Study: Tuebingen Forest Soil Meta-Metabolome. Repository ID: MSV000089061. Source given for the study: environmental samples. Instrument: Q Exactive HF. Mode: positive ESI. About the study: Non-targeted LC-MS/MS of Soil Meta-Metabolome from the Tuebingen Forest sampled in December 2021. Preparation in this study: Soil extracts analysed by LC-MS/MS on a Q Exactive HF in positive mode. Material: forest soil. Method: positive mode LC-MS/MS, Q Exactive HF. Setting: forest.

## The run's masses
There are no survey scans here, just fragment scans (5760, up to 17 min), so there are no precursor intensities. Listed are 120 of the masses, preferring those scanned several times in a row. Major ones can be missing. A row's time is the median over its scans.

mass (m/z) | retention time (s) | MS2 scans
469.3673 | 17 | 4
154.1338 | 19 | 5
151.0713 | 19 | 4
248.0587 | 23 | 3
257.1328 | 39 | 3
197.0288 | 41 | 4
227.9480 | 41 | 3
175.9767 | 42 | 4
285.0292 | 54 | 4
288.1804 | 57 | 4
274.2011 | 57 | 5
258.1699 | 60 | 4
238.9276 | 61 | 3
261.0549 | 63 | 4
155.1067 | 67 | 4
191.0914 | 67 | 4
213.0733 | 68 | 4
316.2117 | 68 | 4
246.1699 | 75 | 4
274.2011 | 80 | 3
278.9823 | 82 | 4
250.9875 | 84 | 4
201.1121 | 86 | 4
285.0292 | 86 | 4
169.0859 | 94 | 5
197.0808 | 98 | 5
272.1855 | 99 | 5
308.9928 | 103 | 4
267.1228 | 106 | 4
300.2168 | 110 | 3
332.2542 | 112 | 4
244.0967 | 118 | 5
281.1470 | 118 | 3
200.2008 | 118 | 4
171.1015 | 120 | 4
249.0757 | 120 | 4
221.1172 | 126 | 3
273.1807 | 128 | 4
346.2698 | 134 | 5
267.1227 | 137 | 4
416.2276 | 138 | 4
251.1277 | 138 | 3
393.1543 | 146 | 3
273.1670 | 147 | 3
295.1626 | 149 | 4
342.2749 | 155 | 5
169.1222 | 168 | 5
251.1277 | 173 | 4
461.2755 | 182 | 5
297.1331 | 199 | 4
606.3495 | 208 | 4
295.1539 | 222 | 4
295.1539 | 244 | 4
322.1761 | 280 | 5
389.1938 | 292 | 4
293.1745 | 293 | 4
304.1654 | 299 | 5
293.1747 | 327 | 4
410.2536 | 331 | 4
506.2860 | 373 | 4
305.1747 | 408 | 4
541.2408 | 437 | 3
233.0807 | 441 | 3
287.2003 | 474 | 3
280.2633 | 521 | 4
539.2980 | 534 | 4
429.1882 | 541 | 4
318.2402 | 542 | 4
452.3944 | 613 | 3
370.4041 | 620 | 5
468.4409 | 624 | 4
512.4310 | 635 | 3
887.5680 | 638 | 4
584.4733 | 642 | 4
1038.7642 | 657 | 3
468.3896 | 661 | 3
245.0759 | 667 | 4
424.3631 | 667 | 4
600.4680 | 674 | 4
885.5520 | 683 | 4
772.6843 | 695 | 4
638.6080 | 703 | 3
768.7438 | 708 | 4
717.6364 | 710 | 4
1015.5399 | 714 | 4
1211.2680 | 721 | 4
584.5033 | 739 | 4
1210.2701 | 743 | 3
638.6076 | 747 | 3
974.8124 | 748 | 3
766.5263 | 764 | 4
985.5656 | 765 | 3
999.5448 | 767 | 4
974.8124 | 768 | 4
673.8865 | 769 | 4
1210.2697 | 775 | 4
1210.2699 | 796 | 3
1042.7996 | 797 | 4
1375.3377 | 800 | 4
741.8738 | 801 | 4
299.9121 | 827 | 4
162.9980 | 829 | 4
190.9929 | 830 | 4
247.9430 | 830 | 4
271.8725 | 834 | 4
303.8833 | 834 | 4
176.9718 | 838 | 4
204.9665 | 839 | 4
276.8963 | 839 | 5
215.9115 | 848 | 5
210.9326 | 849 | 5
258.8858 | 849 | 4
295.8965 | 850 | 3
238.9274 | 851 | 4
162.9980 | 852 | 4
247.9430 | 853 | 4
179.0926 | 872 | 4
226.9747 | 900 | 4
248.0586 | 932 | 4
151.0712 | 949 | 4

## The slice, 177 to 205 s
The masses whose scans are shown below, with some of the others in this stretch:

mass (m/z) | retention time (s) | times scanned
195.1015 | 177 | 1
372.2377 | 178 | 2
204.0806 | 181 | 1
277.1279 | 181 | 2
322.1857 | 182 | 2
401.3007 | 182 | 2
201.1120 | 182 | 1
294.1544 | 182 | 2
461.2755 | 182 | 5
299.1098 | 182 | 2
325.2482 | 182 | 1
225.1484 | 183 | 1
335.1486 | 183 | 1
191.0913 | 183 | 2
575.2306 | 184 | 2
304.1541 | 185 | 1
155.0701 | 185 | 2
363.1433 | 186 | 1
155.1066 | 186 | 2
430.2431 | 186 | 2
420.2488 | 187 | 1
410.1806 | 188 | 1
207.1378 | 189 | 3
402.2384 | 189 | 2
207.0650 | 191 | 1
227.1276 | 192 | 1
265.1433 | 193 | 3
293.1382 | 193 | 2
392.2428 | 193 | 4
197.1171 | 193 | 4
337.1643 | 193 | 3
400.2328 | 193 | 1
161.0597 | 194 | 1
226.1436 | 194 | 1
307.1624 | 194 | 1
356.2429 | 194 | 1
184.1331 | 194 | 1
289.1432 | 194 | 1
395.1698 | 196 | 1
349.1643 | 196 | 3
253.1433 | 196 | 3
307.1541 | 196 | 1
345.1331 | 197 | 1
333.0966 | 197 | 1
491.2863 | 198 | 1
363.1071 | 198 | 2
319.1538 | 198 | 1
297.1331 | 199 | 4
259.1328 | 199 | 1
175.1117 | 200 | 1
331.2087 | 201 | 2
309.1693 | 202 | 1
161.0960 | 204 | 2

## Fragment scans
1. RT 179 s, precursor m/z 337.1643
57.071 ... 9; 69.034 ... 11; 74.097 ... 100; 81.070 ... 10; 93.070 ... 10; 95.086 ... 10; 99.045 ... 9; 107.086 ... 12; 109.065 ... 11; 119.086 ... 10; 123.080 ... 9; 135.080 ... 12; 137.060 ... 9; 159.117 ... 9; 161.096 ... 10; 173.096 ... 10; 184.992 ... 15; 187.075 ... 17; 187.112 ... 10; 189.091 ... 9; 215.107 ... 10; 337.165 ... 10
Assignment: Assigned product ions: 187.075 C12H11O2+, 107.086 C8H11+, 69.034 C4H5O+. C18H25O6+; most likely C18H24O6 as [M+H]+. No structure assigned. Much of the strong signal is not assigned to this ion.

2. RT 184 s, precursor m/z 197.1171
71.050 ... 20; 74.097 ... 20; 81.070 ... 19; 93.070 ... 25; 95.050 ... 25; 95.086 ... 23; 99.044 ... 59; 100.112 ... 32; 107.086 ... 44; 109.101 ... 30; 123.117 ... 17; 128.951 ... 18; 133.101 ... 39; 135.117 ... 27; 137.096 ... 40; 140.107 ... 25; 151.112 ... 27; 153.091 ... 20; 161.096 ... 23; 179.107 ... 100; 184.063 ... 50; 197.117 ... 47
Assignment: Mass differences fit H2O to 179.107, 2 H2O to 161.096, CH2O2 to 151.112, C2H4O2 to 137.096. C11H17O3+; most likely C11H16O3 as [M+H]+. No structure assigned.
Chance of each structure for C11H16O3 [M+H]+:
- Loliolide, CC1(C)CC(O)CC2(C)OC(=O)C=C12 45%
- something else 55%

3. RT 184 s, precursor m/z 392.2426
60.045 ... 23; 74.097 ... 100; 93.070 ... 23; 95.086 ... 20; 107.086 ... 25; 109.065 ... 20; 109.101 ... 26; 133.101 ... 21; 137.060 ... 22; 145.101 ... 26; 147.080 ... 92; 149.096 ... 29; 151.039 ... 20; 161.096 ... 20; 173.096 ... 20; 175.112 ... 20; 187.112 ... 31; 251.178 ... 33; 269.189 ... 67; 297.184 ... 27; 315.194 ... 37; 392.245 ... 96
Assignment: Composition C22H34NO5+; not identified further. Class: Prenol lipids.

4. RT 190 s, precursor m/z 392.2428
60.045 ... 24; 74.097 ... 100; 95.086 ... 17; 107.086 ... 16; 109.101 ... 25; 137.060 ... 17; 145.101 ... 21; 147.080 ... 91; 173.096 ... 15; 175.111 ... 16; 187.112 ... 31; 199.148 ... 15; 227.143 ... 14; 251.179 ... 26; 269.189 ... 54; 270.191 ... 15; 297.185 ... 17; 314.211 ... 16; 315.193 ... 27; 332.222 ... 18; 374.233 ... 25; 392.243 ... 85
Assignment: Assigned product ions: 374.233 C22H32NO4+, 332.222 C20H30NO3+, 187.112 C13H15O+, 137.060 C8H9O2+, 109.101 C8H13+, 95.086 C7H11+. Composition C22H34NO5+; not identified further. Class: Prenol lipids.

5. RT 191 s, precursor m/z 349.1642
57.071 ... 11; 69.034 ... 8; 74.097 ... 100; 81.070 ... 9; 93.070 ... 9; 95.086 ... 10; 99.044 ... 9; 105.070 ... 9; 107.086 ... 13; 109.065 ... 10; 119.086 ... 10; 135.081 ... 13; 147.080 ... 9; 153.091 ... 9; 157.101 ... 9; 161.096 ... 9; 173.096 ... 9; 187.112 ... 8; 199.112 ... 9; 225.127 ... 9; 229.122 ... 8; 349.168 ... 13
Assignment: C19H25O6+; most likely C19H24O6 as [M+H]+. No structure assigned. Much of the strong signal is not assigned to this ion.

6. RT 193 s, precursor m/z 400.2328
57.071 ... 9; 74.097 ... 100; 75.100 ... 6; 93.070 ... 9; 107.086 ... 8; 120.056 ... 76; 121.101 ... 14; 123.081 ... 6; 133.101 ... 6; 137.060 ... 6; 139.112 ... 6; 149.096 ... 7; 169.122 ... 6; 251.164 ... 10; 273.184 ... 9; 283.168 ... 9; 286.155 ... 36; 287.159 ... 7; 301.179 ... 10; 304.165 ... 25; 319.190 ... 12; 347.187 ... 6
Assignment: Best ion formula, uncertain: C20H34NO7+.

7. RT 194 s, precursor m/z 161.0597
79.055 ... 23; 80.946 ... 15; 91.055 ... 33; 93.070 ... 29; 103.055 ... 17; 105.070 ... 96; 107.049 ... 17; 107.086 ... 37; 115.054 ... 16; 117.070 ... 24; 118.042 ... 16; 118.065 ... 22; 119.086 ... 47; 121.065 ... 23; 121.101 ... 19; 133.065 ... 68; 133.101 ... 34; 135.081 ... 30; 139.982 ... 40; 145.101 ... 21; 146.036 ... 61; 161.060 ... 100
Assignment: Composition C10H9O2+; not identified further.
Chance of each structure:
- 2-Methoxycinnamic acid, COc1ccccc1C=CC(=O)O as [M+H-H2O]+ 8%
- 6-Methylcoumarin, Cc1ccc2oc(=O)ccc2c1 as [M+H]+ 3%
- something else 89%

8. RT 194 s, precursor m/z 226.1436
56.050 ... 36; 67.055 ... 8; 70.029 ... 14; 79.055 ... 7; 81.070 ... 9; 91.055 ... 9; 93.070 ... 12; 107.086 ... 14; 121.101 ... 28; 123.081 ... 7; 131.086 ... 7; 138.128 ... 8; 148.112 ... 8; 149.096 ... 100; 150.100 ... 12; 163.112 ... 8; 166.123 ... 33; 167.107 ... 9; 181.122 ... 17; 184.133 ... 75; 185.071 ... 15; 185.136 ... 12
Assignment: Composition C12H20NO3+; not identified further.

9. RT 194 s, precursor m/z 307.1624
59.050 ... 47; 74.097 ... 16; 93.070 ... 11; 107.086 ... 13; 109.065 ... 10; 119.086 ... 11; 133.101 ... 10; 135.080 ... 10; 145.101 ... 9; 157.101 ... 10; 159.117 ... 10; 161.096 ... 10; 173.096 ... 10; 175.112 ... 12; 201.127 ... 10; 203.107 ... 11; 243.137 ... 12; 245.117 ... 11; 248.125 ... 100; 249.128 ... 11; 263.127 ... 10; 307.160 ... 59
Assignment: Small ions: 119.086 C9H11+, 107.086 C8H11+, 93.070 C7H9+, 74.097 C4H12N+, 59.050 C3H7O+. No formula scored well. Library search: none.

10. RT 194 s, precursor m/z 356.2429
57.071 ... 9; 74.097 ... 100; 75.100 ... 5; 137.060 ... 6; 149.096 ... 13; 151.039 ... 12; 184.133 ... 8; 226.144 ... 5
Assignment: Composition C19H34NO5+; not identified further.

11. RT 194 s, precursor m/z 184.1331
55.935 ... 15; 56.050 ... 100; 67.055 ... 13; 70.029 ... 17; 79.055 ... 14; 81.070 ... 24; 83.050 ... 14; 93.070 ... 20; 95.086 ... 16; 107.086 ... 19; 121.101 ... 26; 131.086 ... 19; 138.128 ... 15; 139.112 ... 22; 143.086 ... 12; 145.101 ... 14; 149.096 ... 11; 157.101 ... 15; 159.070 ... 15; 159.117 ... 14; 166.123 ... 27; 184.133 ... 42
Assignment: Composition C10H18NO2+; not identified further.

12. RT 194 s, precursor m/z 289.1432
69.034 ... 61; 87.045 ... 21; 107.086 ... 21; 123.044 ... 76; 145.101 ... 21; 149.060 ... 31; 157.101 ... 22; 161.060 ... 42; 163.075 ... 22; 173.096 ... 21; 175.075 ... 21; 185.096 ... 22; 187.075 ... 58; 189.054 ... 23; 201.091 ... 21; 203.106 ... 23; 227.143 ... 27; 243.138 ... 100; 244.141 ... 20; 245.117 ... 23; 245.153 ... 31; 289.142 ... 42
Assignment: Mass differences fit CH2O2 to 243.138, C5H8O4 to 157.101. Peaks explained: 243.138 C16H19O2+, 123.044 C7H7O2+. C17H21O4+; most likely C17H20O4 as [M+H]+. No structure assigned.

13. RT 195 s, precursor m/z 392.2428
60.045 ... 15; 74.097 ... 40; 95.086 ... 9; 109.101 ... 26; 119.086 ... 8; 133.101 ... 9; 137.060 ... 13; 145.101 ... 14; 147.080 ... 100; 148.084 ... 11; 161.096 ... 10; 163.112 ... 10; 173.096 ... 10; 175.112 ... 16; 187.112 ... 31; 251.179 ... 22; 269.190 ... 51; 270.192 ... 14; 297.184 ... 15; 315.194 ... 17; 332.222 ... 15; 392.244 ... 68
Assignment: Assigned product ions: 251.179 C19H23+, 187.112 C13H15O+, 109.101 C8H13+. Composition C22H34NO5+; not identified further. Class: Prenol lipids.

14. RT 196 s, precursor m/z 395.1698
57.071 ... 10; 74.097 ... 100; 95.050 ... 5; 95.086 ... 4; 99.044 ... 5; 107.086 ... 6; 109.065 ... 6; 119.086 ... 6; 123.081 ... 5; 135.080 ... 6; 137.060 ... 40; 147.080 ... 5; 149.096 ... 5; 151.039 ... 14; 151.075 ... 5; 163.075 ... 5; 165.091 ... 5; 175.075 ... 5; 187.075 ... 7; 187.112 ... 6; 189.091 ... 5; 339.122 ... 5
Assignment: Best ion formula, uncertain: C20H27O8+. Much of the strong signal is not assigned to this ion.

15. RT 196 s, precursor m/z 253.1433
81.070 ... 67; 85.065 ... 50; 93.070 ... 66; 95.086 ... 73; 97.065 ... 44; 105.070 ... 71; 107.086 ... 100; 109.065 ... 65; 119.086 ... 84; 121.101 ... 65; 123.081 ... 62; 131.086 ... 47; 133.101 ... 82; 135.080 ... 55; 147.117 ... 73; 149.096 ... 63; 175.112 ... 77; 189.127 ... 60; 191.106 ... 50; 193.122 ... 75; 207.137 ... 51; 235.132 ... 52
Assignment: Level 3: related to the [M+H-H2O]+ ion of artemisinin, CC1CCC2C(C)C(=O)OC3OC4(C)CCC1C32OO4, with -C (-12.0000 Da). 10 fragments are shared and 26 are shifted. That gives C14H21O4+. The formula is firmer than the structure.

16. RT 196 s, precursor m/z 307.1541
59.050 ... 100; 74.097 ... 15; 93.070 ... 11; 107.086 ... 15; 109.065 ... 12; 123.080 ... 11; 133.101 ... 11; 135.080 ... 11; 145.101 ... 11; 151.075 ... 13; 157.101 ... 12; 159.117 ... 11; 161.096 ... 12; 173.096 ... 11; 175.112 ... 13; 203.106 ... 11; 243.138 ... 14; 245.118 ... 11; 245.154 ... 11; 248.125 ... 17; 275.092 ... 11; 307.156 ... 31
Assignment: C17H23O5+; most likely C17H22O5 as [M+H]+. No structure assigned.
Chance of each structure for C17H22O5 [M+H]+:
- Tenulin, CC1CC2OC(=O)C3(C)C2C(OC3(C)O)C2(C)C(=O)C=CC12 12%
- CC1CCC23C4C(=O)OC2(C1)OC1OC(=O)C4C1(C)C3(C)C 5%
- CC1CCC2C(=C3CC3)C(=O)OC3OC4(C)CCC1C32OO4 4%
- something else 79%

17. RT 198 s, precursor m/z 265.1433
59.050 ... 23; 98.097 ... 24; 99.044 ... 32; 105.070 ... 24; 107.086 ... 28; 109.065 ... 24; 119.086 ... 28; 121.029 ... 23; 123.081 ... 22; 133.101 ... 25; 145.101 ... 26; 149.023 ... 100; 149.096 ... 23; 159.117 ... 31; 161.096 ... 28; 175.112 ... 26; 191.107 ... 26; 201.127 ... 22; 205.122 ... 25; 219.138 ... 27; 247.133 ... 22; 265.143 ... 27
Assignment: Composition C15H21O4+; not identified further.

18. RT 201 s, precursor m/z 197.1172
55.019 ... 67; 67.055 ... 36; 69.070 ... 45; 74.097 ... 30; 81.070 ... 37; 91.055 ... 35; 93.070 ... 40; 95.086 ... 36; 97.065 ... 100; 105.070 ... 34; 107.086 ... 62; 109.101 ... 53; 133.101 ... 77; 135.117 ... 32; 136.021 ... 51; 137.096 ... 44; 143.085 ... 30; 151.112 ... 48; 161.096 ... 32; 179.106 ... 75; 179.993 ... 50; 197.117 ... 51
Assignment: Composition C11H17O3+; not identified further.

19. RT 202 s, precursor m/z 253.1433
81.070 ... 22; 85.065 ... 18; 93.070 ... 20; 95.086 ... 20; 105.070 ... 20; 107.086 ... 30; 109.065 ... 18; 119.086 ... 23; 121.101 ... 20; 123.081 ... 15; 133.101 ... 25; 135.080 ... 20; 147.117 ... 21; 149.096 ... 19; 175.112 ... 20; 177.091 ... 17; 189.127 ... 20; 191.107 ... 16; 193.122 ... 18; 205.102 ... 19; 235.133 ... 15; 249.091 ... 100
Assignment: Mass differences fit H2O to 235.133, C2H4O2 to 193.122, CH2O2 + H2O to 189.127, C6H10O4 to 107.086. C14H21O4+; most likely C14H20O4 as [M+H]+. No structure assigned.
Chance of each structure for C14H20O4 [M+H]+:
- CC1CCC2CC(=O)OC3OC4(C)CCC1C23O4 8%
- CC1=COC2OC3(C)CCC4CCCC1C42OO3 7%
- Talaperoxide d, CC1(C)CCC(=O)C2(C)OOC3CC12CCC3=O 3%
- something else 82%

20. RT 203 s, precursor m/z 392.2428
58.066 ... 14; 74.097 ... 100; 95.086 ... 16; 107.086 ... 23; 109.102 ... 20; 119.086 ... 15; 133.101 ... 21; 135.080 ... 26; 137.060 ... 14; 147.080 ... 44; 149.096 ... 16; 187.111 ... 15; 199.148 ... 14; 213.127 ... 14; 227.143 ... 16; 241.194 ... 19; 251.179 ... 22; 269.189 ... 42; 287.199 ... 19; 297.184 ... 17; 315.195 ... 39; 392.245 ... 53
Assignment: Peaks explained: 251.179 C19H23+, 109.102 C8H13+, 107.086 C8H11+. Composition C22H34NO5+; not identified further. Class: Prenol lipids.

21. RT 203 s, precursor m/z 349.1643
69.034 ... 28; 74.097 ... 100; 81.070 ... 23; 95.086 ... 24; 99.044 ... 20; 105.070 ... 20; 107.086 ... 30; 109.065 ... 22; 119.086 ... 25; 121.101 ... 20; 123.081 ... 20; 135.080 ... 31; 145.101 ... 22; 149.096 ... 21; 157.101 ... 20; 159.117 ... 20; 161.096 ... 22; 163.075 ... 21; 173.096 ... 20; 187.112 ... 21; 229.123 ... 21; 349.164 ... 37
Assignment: Mass differences fit C6H10O5 to 187.112. Assigned product ions: 161.096 C11H13O+, 119.086 C9H11+, 107.086 C8H11+, 95.086 C7H11+, 81.070 C6H9+, 69.034 C4H5O+. C19H25O6+; most likely C19H24O6 as [M+H]+. No structure assigned.

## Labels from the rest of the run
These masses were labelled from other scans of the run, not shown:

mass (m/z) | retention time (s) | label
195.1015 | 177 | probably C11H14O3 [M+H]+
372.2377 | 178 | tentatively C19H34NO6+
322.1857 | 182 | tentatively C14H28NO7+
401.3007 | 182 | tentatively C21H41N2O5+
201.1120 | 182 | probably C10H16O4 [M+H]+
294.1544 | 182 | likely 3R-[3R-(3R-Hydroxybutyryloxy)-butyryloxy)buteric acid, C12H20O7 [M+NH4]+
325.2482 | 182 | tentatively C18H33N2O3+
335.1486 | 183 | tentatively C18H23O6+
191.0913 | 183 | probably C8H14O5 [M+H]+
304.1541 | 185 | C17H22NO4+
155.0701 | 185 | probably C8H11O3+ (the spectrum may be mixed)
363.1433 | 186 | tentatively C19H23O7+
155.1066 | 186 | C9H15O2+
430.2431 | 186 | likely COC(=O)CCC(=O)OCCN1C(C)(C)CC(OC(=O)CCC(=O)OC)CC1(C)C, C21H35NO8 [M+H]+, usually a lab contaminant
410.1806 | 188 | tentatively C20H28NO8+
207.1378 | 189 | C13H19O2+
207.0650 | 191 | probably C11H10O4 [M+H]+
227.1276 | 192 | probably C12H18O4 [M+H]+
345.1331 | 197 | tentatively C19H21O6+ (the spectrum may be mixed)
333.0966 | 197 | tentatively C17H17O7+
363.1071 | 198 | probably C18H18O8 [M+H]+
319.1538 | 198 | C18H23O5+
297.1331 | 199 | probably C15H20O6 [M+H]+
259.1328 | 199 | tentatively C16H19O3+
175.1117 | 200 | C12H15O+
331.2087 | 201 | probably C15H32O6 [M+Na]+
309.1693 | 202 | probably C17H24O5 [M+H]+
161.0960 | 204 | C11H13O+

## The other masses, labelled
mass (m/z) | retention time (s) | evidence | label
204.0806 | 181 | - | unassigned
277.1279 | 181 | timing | probably [M+H]+ of the molecule that gives 294.1544 (C12H20O7)
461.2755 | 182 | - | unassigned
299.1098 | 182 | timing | probably [M+Na]+ of the molecule that gives 294.1544 (C12H20O7)
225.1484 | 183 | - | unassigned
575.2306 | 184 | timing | probably [2M+Na]+ of the molecule that gives 294.1544 (C12H20O7)
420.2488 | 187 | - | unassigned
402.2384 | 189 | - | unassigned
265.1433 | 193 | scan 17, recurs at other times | C15H21O4+ (perhaps background, or a peak's tail)
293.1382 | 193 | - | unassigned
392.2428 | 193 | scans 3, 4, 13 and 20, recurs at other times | C22H34NO5+ (perhaps background, or a peak's tail)
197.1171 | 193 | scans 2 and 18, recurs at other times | probably C11H16O3 [M+H]+ (perhaps background, or a peak's tail)
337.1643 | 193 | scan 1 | probably C18H24O6 [M+H]+ (the spectrum may be mixed)
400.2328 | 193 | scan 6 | tentatively C20H34NO7+
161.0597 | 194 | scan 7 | C10H9O2+
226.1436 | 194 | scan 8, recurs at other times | C12H20NO3+ (perhaps background, or a peak's tail)
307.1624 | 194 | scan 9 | unassigned
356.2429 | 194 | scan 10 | C19H34NO5+
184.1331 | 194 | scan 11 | C10H18NO2+
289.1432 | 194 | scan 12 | probably C17H20O4 [M+H]+
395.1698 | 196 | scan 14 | tentatively C20H27O8+ (the spectrum may be mixed)
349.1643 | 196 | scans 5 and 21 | probably C19H24O6 [M+H]+ (the spectrum may be mixed)
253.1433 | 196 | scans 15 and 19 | probably C14H20O4 [M+H]+
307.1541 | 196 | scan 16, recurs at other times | probably C17H22O5 [M+H]+ (perhaps background, or a peak's tail)
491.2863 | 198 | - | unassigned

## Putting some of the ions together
- At 182 s, 4 masses probably come from one molecule, likely 3R-[3R-(3R-Hydroxybutyryloxy)-butyryloxy)buteric acid (C12H20O7): 294.1544 [M+NH4]+, 277.1279 [M+H]+, 299.1098 [M+Na]+ and 575.2306 [2M+Na]+.